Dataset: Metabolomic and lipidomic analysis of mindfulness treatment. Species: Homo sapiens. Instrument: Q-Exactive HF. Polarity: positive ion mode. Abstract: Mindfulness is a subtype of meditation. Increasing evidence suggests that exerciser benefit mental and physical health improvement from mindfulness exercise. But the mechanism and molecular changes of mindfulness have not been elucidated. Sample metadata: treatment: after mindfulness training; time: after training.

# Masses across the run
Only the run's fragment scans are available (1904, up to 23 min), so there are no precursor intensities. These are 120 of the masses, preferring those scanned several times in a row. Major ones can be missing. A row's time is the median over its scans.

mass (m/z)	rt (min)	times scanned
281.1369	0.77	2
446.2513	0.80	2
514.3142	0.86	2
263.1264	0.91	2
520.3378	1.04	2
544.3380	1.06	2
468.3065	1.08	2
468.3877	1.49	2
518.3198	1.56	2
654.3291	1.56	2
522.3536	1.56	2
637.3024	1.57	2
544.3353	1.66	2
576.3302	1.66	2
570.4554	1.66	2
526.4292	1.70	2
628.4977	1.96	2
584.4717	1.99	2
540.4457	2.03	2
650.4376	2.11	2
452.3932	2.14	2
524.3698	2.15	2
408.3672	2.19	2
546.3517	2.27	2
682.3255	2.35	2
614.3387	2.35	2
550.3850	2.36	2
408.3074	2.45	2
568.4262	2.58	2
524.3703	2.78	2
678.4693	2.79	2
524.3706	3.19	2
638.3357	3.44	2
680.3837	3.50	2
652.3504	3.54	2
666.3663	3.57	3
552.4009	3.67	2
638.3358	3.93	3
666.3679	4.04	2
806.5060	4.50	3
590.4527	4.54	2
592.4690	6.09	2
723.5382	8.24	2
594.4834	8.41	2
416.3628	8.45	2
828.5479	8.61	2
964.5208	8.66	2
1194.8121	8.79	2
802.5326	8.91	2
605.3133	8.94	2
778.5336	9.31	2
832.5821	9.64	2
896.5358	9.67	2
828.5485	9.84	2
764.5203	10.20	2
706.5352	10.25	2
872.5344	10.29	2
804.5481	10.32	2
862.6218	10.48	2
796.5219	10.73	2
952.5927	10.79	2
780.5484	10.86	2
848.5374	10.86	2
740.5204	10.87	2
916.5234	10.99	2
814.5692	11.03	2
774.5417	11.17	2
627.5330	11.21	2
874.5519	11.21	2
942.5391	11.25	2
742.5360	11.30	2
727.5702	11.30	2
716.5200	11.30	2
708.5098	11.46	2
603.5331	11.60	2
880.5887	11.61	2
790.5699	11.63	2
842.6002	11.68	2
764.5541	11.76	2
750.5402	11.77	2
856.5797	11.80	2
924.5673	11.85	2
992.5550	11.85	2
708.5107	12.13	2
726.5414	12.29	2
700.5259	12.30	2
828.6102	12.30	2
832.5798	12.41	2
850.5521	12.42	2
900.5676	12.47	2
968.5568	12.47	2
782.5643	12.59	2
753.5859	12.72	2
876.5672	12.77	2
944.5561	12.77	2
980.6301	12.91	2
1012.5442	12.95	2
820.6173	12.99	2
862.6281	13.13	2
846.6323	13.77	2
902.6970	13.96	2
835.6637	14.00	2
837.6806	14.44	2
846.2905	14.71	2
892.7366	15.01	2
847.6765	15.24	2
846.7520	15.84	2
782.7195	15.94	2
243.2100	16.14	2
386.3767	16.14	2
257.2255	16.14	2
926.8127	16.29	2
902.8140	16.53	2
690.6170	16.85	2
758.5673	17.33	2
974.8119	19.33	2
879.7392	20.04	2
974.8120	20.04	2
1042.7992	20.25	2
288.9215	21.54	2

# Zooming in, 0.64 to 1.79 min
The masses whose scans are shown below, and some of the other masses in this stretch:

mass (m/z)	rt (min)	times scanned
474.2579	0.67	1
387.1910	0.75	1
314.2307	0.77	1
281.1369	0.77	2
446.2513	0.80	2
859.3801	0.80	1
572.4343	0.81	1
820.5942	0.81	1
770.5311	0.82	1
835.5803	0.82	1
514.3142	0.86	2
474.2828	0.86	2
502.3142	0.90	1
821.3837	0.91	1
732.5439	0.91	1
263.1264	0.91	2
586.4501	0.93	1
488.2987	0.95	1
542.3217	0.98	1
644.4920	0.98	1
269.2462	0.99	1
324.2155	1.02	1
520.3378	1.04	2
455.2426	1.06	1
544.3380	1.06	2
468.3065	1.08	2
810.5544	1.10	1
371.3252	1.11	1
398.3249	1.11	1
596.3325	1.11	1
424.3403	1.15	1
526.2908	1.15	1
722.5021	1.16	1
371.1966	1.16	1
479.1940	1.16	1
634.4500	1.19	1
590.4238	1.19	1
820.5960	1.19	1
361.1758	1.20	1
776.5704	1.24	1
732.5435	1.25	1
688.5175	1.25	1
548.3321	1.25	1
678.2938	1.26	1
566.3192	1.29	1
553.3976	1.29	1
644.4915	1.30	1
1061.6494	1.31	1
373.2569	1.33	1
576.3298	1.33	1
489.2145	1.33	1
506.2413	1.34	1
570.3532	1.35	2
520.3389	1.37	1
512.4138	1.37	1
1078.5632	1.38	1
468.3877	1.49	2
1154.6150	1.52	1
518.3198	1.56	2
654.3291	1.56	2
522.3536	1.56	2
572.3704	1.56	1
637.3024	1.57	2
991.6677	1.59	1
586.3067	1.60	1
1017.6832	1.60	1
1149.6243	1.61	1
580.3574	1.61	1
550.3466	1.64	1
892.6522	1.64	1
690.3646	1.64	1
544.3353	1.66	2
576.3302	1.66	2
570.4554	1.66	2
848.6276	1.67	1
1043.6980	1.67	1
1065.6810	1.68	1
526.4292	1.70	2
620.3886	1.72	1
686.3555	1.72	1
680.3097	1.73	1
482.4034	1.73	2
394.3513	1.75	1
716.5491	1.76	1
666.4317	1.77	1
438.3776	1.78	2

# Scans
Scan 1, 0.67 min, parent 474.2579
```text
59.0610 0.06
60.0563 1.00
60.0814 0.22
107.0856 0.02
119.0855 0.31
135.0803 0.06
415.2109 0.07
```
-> Small ions: 119.0855 C9H11+, 60.0814 C3H10N+, 59.0610 C2H7N2+. Candidate ion formulas, none certain: C25H36N3O6+ 0.42. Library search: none.

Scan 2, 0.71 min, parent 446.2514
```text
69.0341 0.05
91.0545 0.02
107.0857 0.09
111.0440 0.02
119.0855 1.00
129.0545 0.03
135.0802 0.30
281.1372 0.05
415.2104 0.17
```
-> Likely formula C25H32O6 ([M+NH4]+, ion C25H36NO6+).
Peak formulas, by exact mass:
415.2104: C24H31O6+ (CH5N lost)
135.0802: C9H11O+
119.0855: C9H11+
107.0857: C8H11+
69.0341: C4H5O+
Ranked candidates for C25H32O6 [M+NH4]+:
Cc1ccc(C2OC(C(O)CO)C3OC(c4ccc(C)c(C)c4)OC(C)C3O2)cc1C, p=0.13
Cc1ccc(C2OC3COC(c4ccc(C(C)C)cc4)OC3C(C(O)CO)O2)cc1C, p=0.09
Cc1ccc(C2OCC3OC(c4ccc(C(C)C)cc4)OC(C(O)CO)C3O2)cc1C, p=0.05
something else, p=0.73

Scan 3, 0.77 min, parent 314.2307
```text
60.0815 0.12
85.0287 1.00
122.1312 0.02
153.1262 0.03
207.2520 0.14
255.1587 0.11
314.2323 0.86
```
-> Fragments are those of a acylcarnitine. Mass fits CAR 10:1, C17H31NO4, as [M+H]+. Double-bond position and branching are not determined.
Peak formulas, by exact mass:
314.2323: C17H32NO4+ (precursor)
255.1587: C14H23O4+ (C3H9N lost)
85.0287: C4H5O2+
60.0815: C3H10N+

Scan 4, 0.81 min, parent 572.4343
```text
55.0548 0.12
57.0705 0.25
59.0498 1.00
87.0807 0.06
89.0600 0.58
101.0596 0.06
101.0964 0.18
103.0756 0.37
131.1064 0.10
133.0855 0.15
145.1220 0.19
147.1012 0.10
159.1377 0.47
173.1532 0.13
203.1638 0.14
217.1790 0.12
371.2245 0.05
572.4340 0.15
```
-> Likely formula C28H58O10 ([M+NH4]+, ion C28H62NO10+).
Peak formulas, by exact mass:
572.4340: C28H62NO10+ (precursor)
203.1638: C11H23O3+
173.1532: C10H21O2+
159.1377: C9H19O2+
147.1012: C7H15O3+
145.1220: C8H17O2+
133.0855: C6H13O3+
131.1064: C7H15O2+
103.0756: C5H11O2+
101.0964: C6H13O+
101.0596: C5H9O2+
89.0600: C4H9O2+
87.0807: C5H11O+
59.0498: C3H7O+
57.0705: C4H9+
55.0548: C4H7+

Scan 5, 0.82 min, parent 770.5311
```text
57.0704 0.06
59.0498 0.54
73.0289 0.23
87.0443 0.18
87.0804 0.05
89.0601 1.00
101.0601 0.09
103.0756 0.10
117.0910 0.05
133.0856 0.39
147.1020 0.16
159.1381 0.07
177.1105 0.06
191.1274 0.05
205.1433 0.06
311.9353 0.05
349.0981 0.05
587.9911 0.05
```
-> Small ions: 159.1381 C9H19O2+, 147.1020 C7H15O3+, 117.0910 C6H13O2+, 103.0756 C5H11O2+, 101.0601 C5H9O2+, 89.0601 C4H9O2+, 87.0443 C4H7O2+, 73.0289 C3H5O2+, 59.0498 C3H7O+, 57.0704 C4H9+. Formula: undetermined. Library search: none.

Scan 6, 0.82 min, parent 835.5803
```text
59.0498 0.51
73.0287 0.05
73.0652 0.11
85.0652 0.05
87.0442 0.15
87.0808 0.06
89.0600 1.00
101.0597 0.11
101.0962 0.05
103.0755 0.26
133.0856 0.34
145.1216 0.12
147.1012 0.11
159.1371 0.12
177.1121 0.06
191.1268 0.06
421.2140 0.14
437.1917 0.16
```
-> Small ions: 103.0755 C5H11O2+, 101.0597 C5H9O2+, 89.0600 C4H9O2+, 87.0808 C5H11O+, 87.0442 C4H7O2+, 73.0652 C4H9O+, 59.0498 C3H7O+. Formula: undetermined. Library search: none.

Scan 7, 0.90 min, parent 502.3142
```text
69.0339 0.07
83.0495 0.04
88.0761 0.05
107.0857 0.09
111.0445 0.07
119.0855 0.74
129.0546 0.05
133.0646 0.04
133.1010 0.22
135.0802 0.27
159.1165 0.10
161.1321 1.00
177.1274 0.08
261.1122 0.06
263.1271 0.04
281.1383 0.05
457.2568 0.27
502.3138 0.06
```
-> The ion is C29H44NO6+.
Peak formulas, by exact mass:
502.3138: C29H44NO6+ (precursor)
457.2568: C27H37O6+ (C2H7N lost)
281.1383: C15H21O5+
261.1122: C15H17O4+
177.1274: C12H17O+
161.1321: C12H17+
159.1165: C12H15+
135.0802: C9H11O+
133.1010: C10H13+
133.0646: C9H9O+
129.0546: C6H9O3+
119.0855: C9H11+
111.0445: C6H7O2+
107.0857: C8H11+
83.0495: C5H7O+
69.0339: C4H5O+

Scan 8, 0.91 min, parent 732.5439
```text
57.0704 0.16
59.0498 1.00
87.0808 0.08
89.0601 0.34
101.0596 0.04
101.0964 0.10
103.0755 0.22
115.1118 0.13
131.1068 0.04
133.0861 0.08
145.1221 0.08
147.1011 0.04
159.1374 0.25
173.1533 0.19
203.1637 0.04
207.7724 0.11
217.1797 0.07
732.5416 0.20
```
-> Likely formula C36H74O13 ([M+NH4]+, ion C36H78NO13+). Likely class: Organooxygen compounds.
Peak formulas, by exact mass:
732.5416: C36H78NO13+ (precursor)
217.1797: C12H25O3+
173.1533: C10H21O2+
159.1374: C9H19O2+
147.1011: C7H15O3+
145.1221: C8H17O2+
133.0861: C6H13O3+
131.1068: C7H15O2+
115.1118: C7H15O+
103.0755: C5H11O2+
101.0964: C6H13O+
89.0601: C4H9O2+
87.0808: C5H11O+
59.0498: C3H7O+
57.0704: C4H9+

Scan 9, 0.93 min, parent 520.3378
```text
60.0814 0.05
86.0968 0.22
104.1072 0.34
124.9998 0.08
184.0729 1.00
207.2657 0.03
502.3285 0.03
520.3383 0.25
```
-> Lipid: LPC 18:2 (C26H50NO7P, [M+H]+).
Peak formulas, by exact mass:
520.3383: C26H51NO7P+ (precursor)
184.0729: C5H15NO4P+
124.9998: C2H6O4P+
104.1072: C5H14NO+
86.0968: C5H12N+
60.0814: C3H10N+

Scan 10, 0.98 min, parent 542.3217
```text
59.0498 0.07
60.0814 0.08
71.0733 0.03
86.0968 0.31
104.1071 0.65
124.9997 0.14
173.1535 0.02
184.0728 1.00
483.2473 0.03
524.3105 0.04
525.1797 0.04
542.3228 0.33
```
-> Elutes with scan 9, and together they fit one molecule, C26H50NO7P, as [M+H]+ there and [M+Na]+ here. From this scan alone: [M+H]+ of LPC 20:5, C28H48NO7P; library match, given at the level the spectrum supports. The chain is known only by its carbons and double bonds.
Peak formulas, by exact mass:
542.3228: C28H49NO7P+ (precursor)
184.0728: C5H15NO4P+
124.9997: C2H6O4P+
104.1071: C5H14NO+
86.0968: C5H12N+
60.0814: C3H10N+

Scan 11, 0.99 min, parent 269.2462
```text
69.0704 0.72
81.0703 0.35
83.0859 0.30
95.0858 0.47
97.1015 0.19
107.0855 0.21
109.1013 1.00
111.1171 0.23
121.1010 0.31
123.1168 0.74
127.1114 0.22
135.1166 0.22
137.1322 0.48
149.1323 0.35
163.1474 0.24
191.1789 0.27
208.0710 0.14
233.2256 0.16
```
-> Likely formula C17H32O2 ([M+H]+, ion C17H33O2+).
Peak formulas, by exact mass:
233.2256: C17H29+ (2 H2O lost)
191.1789: C14H23+
137.1322: C10H17+
135.1166: C10H15+
127.1114: C8H15O+
123.1168: C9H15+
121.1010: C9H13+
111.1171: C8H15+
109.1013: C8H13+
107.0855: C8H11+
97.1015: C7H13+
95.0858: C7H11+
83.0859: C6H11+
81.0703: C6H9+
69.0704: C5H9+
Ranked candidates for C17H32O2 [M+H]+:
CC(O)CC1C(C)(O)CCC2C(C)(C)CCCC21C, p=0.16
something else, p=0.84

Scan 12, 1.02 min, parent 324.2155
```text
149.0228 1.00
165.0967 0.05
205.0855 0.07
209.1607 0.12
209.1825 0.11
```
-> The ion is C18H30NO4+. Likely class: Benzene and substituted derivatives.
Peak formulas, by exact mass:
149.0228: C8H5O3+

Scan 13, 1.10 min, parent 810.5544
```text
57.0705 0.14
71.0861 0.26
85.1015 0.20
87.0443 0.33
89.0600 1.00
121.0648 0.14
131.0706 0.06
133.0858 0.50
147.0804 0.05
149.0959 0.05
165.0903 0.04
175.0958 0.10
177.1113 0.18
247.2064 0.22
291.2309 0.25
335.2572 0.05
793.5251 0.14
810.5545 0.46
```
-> Likely formula C41H76O14 ([M+NH4]+, ion C41H80NO14+). Likely class: Phenol ethers.
Peak formulas, by exact mass:
810.5545: C41H80NO14+ (precursor)
335.2572: C21H35O3+
291.2309: C19H31O2+
247.2064: C17H27O+
177.1113: C8H17O4+
175.0958: C8H15O4+
165.0903: C10H13O2+
149.0959: C10H13O+
147.0804: C10H11O+
133.0858: C6H13O3+
131.0706: C6H11O3+
121.0648: C8H9O+
89.0600: C4H9O2+
87.0443: C4H7O2+
85.1015: C6H13+
71.0861: C5H11+
57.0705: C4H9+
Ranked candidates for C41H76O14 [M+NH4]+:
CCCCCCCCCc1ccc(OCCOCCOCCOCCOCCOCCOCCOCCOCCOCCOCCOCCOCCO)cc1, p=0.46
CCCCCCC(C)(C)c1ccc(OCCOCCOCCOCCOCCOCCOCCOCCOCCOCCOCCOCCOCCO)cc1, p=0.07
CCC(C)CCC(CC)c1ccc(OCCOCCOCCOCCOCCOCCOCCOCCOCCOCCOCCOCCOCCO)cc1, p=0.05
CCCCCC(C)(CC)c1ccc(OCCOCCOCCOCCOCCOCCOCCOCCOCCOCCOCCOCCOCCO)cc1, p=0.04
something else, p=0.38

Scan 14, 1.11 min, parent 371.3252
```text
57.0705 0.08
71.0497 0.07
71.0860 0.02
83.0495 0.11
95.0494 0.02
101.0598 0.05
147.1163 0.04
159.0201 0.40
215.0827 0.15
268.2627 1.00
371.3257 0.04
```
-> The ion is C21H43N2O3+. Likely class: Carboxylic acids and derivatives.
Peak formulas, by exact mass:
371.3257: C21H43N2O3+ (precursor)
268.2627: C17H34NO+
101.0598: C5H9O2+
83.0495: C5H7O+
71.0497: C4H7O+
57.0705: C4H9+

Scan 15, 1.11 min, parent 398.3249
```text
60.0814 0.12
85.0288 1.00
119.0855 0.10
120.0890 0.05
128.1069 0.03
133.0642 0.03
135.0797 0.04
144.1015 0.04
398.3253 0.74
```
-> CAR 16:1, C23H43NO4, [M+H]+; acylcarnitine by its class-specific fragments.
Peak formulas, by exact mass:
398.3253: C23H44NO4+ (precursor)
144.1015: C7H14NO2+
119.0855: C9H11+
85.0288: C4H5O2+
60.0814: C3H10N+

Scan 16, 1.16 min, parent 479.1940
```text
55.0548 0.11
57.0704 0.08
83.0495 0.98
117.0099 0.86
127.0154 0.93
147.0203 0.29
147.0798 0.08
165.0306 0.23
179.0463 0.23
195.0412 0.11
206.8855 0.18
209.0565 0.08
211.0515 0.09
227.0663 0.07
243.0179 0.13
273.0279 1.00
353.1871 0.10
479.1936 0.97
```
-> Small ions: 83.0495 C5H7O+, 57.0704 C4H9+, 55.0548 C4H7+. Formula: undetermined. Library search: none.

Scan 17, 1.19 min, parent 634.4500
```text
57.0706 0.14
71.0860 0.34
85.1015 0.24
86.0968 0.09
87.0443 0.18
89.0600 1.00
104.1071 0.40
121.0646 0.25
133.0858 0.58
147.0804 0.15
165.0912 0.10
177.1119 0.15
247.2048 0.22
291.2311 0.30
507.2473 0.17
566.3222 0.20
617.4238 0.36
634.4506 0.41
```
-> The ion is C33H64NO10+.
Peak formulas, by exact mass:
634.4506: C33H64NO10+ (precursor)
617.4238: C33H61O10+ (NH3 lost)
291.2311: C19H31O2+
247.2048: C17H27O+
177.1119: C8H17O4+
165.0912: C10H13O2+
147.0804: C10H11O+
133.0858: C6H13O3+
121.0646: C8H9O+
89.0600: C4H9O2+
87.0443: C4H7O2+
85.1015: C6H13+
71.0860: C5H11+
57.0706: C4H9+

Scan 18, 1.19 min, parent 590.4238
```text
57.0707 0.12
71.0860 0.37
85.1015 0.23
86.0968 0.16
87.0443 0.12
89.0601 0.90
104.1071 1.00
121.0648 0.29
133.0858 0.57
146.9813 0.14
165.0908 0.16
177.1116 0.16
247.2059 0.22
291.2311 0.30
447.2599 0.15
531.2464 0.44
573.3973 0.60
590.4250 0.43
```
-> The ion is C31H60NO9+.
Peak formulas, by exact mass:
590.4250: C31H60NO9+ (precursor)
447.2599: C22H39O9+
291.2311: C19H31O2+
247.2059: C17H27O+
165.0908: C10H13O2+
121.0648: C8H9O+
87.0443: C4H7O2+
85.1015: C6H13+
71.0860: C5H11+
57.0707: C4H9+

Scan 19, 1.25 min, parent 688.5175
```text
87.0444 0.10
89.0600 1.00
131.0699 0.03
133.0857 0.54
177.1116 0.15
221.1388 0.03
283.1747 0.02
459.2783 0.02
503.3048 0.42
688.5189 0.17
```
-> Likely formula C34H70O12 ([M+NH4]+, ion C34H74NO12+). Likely class: Organooxygen compounds.
Peak formulas, by exact mass:
688.5189: C34H74NO12+ (precursor)
503.3048: C22H47O12+
177.1116: C8H17O4+
133.0857: C6H13O3+
89.0600: C4H9O2+
87.0444: C4H7O2+
Ranked candidates for C34H70O12 [M+NH4]+:
CCCCCCCCCCCCOCCOCCOCCOCCOCCOCCOCCOCCOCCOCCOCCO, p=0.36
CCCCCCCCCCC(C)OCCOCCOCCOCCOCCOCCOCCOCCOCCOCCOCCO (in silico), p=0.04
something else, p=0.60

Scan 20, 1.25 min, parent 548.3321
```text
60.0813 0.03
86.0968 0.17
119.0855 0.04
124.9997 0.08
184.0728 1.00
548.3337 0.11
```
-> The ion is C27H51NO8P+.
Peak formulas, by exact mass:
548.3337: C27H51NO8P+ (precursor)
184.0728: C5H15NO4P+
124.9997: C2H6O4P+
86.0968: C5H12N+

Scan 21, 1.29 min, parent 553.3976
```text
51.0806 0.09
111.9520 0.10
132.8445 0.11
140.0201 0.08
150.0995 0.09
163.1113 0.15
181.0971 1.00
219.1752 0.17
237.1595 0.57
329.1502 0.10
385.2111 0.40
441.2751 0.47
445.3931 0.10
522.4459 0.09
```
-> C34H52N2O4, [M+H]+: Antioxidant 1024 or an isomer (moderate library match). CC(C)(C)c1cc(CCC(=O)NNC(=O)CCc2cc(C(C)(C)C)c(O)c(C(C)(C)C)c2)cc(C(C)(C)C)c1O.
Peak formulas, by exact mass:
441.2751: C26H37N2O4+
385.2111: C22H29N2O4+
329.1502: C18H21N2O4+
237.1595: C13H21N2O2+
219.1752: C15H23O+
181.0971: C9H13N2O2+
163.1113: C11H15O+

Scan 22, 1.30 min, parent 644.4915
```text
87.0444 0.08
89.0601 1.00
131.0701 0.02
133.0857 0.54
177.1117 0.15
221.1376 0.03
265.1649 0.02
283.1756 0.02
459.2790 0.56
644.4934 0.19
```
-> Likely formula C32H66O11 ([M+NH4]+, ion C32H70NO11+). Likely class: Organooxygen compounds.
Peak formulas, by exact mass:
644.4934: C32H70NO11+ (precursor)
459.2790: C20H43O11+
177.1117: C8H17O4+
133.0857: C6H13O3+
89.0601: C4H9O2+
87.0444: C4H7O2+
Ranked candidates for C32H66O11 [M+NH4]+:
CCCCCCCCCCCCOCCOCCOCCOCCOCCOCCOCCOCCOCCOCCO, p=0.37
CC(C)CC(C)CC(CC(C)C)OCCOCCOCCOCCOCCOCCOCCOCCOCCOCCO, p=0.06
CCCCCCCCCCC(C)OCCOCCOCCOCCOCCOCCOCCOCCOCCOCCO (in silico), p=0.04
something else, p=0.53

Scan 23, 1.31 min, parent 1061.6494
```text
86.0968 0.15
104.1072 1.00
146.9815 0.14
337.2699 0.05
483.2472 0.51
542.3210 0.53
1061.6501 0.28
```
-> The ion is C52H100N2NaO14P2+. Likely class: Glycerophospholipids.
Peak formulas, by exact mass:
1061.6501: C52H100N2NaO14P2+ (precursor)
337.2699: C16H37N2O5+
146.9815: C2H5NaO4P+
104.1072: C5H14NO+
86.0968: C5H12N+

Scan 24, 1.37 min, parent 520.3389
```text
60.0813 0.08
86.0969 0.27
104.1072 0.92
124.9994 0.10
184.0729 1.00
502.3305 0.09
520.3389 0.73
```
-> Lipid: LPC 18:2 (C26H50NO7P, [M+H]+).
Peak formulas, by exact mass:
520.3389: C26H51NO7P+ (precursor)
502.3305: C26H49NO6P+ (H2O lost)
184.0729: C5H15NO4P+
124.9994: C2H6O4P+
104.1072: C5H14NO+
86.0969: C5H12N+
60.0813: C3H10N+

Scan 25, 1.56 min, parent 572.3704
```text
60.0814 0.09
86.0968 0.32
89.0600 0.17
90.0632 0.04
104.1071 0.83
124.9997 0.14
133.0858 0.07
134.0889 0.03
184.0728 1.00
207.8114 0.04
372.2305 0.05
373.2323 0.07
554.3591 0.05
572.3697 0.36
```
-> Level 3: LPC 22:4 | C30H54NO7P | [M+H]+. The chain is known only by its carbons and double bonds.
Peak formulas, by exact mass:
572.3697: C30H55NO7P+ (precursor)
554.3591: C30H53NO6P+ (H2O lost)
372.2305: C19H35NO4P+
184.0728: C5H15NO4P+
124.9997: C2H6O4P+
104.1071: C5H14NO+
86.0968: C5H12N+
60.0814: C3H10N+

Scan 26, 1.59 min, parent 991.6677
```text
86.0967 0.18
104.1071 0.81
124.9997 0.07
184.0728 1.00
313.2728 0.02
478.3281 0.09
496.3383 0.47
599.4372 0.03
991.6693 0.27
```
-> The ion is C48H101N2O14P2+.
Peak formulas, by exact mass:
991.6693: C48H101N2O14P2+ (precursor)
478.3281: C24H49NO6P+
184.0728: C5H15NO4P+
124.9997: C2H6O4P+
104.1071: C5H14NO+
86.0967: C5H12N+

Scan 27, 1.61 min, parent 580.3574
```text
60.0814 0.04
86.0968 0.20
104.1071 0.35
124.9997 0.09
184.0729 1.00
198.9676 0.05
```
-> Likely formula C28H54NO9P ([M+H]+, ion C28H55NO9P+). Likely class: Glycerophospholipids.
Peak formulas, by exact mass:
184.0729: C5H15NO4P+
124.9997: C2H6O4P+
104.1071: C5H14NO+
86.0968: C5H12N+
60.0814: C3H10N+

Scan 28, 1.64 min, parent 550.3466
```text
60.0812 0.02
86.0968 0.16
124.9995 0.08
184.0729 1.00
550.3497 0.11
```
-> The ion is C27H53NO8P+. Likely class: Glycerophospholipids.
Peak formulas, by exact mass:
550.3497: C27H53NO8P+ (precursor)
184.0729: C5H15NO4P+
124.9995: C2H6O4P+
86.0968: C5H12N+

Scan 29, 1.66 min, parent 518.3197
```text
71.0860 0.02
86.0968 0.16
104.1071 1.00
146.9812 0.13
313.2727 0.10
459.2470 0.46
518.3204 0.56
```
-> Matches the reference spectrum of LPC 16:0: C24H50NO7P, ion [M+Na]+. The spectrum gives chain length, not branching or attachment site.
Peak formulas, by exact mass:
518.3204: C24H50NNaO7P+ (precursor)
459.2470: C21H41NaO7P+ (C3H9N lost)
313.2727: C19H37O3+
146.9812: C2H5NaO4P+
104.1071: C5H14NO+
86.0968: C5H12N+

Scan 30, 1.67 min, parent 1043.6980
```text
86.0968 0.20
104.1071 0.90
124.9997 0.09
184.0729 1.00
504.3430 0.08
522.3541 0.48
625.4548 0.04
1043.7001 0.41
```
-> The ion is C52H105N2O14P2+.
Peak formulas, by exact mass:
1043.7001: C52H105N2O14P2+ (precursor)
504.3430: C26H51NO6P+
184.0729: C5H15NO4P+
124.9997: C2H6O4P+
104.1071: C5H14NO+
86.0968: C5H12N+

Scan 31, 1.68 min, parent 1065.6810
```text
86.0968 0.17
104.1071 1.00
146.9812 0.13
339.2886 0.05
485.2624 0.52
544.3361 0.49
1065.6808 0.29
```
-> The ion is C52H104N2NaO14P2+. Likely class: Glycerophospholipids.
Peak formulas, by exact mass:
1065.6808: C52H104N2NaO14P2+ (precursor)
104.1071: C5H14NO+
86.0968: C5H12N+

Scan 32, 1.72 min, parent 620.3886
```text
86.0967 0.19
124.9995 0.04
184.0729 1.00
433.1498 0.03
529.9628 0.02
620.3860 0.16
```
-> The ion is C31H59NO9P+. Likely class: Glycerophospholipids.
Peak formulas, by exact mass:
620.3860: C31H59NO9P+ (precursor)
184.0729: C5H15NO4P+
124.9995: C2H6O4P+
86.0967: C5H12N+

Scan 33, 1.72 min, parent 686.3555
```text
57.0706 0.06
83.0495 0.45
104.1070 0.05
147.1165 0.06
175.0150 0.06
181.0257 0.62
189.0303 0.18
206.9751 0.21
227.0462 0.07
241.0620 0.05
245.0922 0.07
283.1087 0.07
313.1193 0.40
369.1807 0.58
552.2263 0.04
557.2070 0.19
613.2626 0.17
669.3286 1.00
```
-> Likely formula C34H54O9P2 ([M+NH4]+, ion C34H58NO9P2+).

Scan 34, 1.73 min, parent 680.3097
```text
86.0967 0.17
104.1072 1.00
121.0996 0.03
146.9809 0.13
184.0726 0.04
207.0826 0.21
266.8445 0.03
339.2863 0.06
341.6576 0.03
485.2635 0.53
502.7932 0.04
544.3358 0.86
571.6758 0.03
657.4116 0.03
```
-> Small ions: 104.1072 C5H14NO+, 86.0967 C5H12N+. Formula: undetermined. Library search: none.

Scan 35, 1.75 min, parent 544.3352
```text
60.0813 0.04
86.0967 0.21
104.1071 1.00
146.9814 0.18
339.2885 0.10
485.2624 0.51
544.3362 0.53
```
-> C26H52NO7P, seen as [M+Na]+: LPC 18:1.
Peak formulas, by exact mass:
544.3362: C26H52NNaO7P+ (precursor)
485.2624: C23H43NaO7P+ (C3H9N lost)
146.9814: C2H5NaO4P+
104.1071: C5H14NO+
86.0967: C5H12N+

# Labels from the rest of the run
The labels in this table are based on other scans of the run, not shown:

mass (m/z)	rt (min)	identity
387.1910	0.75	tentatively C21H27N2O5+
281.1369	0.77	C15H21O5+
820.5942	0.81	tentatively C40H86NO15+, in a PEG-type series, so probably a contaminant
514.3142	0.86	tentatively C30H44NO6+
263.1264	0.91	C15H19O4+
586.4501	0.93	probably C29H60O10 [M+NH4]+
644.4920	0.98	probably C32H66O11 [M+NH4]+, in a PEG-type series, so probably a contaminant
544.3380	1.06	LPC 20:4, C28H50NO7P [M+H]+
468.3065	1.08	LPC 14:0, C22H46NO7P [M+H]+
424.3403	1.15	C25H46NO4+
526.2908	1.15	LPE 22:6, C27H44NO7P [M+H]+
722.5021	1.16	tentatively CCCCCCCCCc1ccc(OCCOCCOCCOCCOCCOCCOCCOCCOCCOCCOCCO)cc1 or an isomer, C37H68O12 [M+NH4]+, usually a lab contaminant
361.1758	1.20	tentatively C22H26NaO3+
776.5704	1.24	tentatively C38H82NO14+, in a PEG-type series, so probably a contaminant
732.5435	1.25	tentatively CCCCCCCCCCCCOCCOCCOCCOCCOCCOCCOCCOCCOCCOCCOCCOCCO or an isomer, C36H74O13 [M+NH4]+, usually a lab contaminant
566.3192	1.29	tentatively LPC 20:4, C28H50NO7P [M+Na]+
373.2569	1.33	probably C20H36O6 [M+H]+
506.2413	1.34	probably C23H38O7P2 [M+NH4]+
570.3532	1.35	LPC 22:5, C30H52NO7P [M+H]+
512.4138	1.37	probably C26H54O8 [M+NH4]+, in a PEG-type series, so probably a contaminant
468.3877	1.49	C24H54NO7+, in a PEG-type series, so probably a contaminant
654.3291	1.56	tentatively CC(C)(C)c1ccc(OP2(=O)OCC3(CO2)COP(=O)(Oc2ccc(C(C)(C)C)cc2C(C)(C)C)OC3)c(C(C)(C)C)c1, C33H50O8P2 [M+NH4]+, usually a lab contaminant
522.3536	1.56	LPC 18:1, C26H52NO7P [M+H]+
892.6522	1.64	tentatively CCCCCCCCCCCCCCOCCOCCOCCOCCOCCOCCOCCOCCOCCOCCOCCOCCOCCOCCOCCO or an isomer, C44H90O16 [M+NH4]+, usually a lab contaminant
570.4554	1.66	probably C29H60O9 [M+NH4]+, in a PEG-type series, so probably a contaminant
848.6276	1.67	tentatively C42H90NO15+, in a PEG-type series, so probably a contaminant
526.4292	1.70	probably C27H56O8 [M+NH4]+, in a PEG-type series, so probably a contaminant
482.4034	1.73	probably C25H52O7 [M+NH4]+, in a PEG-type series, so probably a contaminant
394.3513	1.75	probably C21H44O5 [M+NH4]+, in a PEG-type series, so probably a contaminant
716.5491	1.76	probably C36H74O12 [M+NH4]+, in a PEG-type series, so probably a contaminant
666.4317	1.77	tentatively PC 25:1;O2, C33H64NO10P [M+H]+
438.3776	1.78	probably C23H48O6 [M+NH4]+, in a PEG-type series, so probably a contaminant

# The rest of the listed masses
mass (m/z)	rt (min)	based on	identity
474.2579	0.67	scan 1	unlabelled
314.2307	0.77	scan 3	CAR 10:1, C17H31NO4 [M+H]+
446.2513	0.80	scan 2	probably C25H32O6 [M+NH4]+
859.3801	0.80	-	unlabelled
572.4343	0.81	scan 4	probably C28H58O10 [M+NH4]+
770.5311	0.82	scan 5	unlabelled
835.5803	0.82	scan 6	unlabelled
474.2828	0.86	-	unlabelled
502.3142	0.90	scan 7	C29H44NO6+
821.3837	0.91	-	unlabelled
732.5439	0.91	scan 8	probably C36H74O13 [M+NH4]+, in a PEG-type series, so probably a contaminant
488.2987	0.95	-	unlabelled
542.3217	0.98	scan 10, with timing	putatively LPC 20:5, C28H48NO7P [M+H]+, though it may just be [M+Na]+ of the molecule that gives 520.3378 (LPC 18:2)
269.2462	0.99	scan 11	probably C17H32O2 [M+H]+
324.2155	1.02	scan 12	C18H30NO4+
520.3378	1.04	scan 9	LPC 18:2, C26H50NO7P [M+H]+
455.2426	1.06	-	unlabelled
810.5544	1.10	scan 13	probably C41H76O14 [M+NH4]+
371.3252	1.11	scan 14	C21H43N2O3+
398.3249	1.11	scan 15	CAR 16:1, C23H43NO4 [M+H]+
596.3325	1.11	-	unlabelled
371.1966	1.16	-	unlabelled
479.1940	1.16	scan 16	unlabelled
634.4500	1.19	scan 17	C33H64NO10+
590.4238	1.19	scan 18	C31H60NO9+
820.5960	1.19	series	likely an ethoxylated polymer, in a series with steps of C2H4O
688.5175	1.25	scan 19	probably C34H70O12 [M+NH4]+, in a PEG-type series, so probably a contaminant
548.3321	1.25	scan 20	C27H51NO8P+
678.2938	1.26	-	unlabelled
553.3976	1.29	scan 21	tentatively Antioxidant 1024 or an isomer, C34H52N2O4 [M+H]+, usually a lab contaminant
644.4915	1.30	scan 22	probably C32H66O11 [M+NH4]+, in a PEG-type series, so probably a contaminant
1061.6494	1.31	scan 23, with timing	probably [2M+Na]+ of the molecule that gives 520.3389 (LPC 18:2)
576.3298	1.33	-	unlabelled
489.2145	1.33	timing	probably [M+H]+ of the molecule that gives 506.2413 (C23H38O7P2)
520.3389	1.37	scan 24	LPC 18:2, C26H50NO7P [M+H]+
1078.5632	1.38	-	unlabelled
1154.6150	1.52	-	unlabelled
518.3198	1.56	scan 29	putatively LPC 16:0, C24H50NO7P [M+Na]+
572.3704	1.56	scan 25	LPC 22:4, C30H54NO7P [M+H]+
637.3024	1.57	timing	probably [M+H]+ of the molecule that gives 654.3291 (C33H50O8P2), usually a lab contaminant
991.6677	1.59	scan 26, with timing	probably [2M+H]+ of the molecule that gives 518.3198 (putatively LPC 16:0)
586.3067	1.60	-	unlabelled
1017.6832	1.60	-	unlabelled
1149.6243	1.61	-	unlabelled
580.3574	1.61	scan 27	probably C28H54NO9P [M+H]+
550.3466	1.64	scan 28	C27H53NO8P+
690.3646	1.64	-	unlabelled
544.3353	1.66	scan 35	putatively LPC 18:1, C26H52NO7P [M+Na]+
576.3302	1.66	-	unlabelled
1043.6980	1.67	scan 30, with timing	probably [2M+H]+ of the molecule that gives 544.3353 (putatively LPC 18:1)
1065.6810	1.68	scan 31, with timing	probably [2M+Na]+ of the molecule that gives 544.3353 (putatively LPC 18:1)
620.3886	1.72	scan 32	C31H59NO9P+
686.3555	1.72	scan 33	probably C34H54O9P2 [M+NH4]+
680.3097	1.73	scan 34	unlabelled

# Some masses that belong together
- At 1.34 min, 2 masses probably come from one molecule, C23H38O7P2: 506.2413 [M+NH4]+ and 489.2145 [M+H]+.
- At 1.37 min, 2 masses probably come from one molecule, LPC 18:2 (C26H50NO7P): 520.3389 [M+H]+ and 1061.6494 [2M+Na]+.
- At 1.56 min, 2 masses probably come from one molecule, putatively LPC 16:0 (C24H50NO7P): 518.3198 [M+Na]+ and 991.6677 [2M+H]+.
- At 1.56 min, 2 masses probably come from one molecule, tentatively CC(C)(C)c1ccc(OP2(=O)OCC3(CO2)COP(=O)(Oc2ccc(C(C)(C)C)cc2C(C)(C)C)OC3)c(C(C)(C)C)c1 (C33H50O8P2), usually a lab contaminant: 654.3291 [M+NH4]+ and 637.3024 [M+H]+.
- At 1.66 min, 3 masses probably come from one molecule, putatively LPC 18:1 (C26H52NO7P): 544.3353 [M+Na]+, 1043.6980 [2M+H]+ and 1065.6810 [2M+Na]+.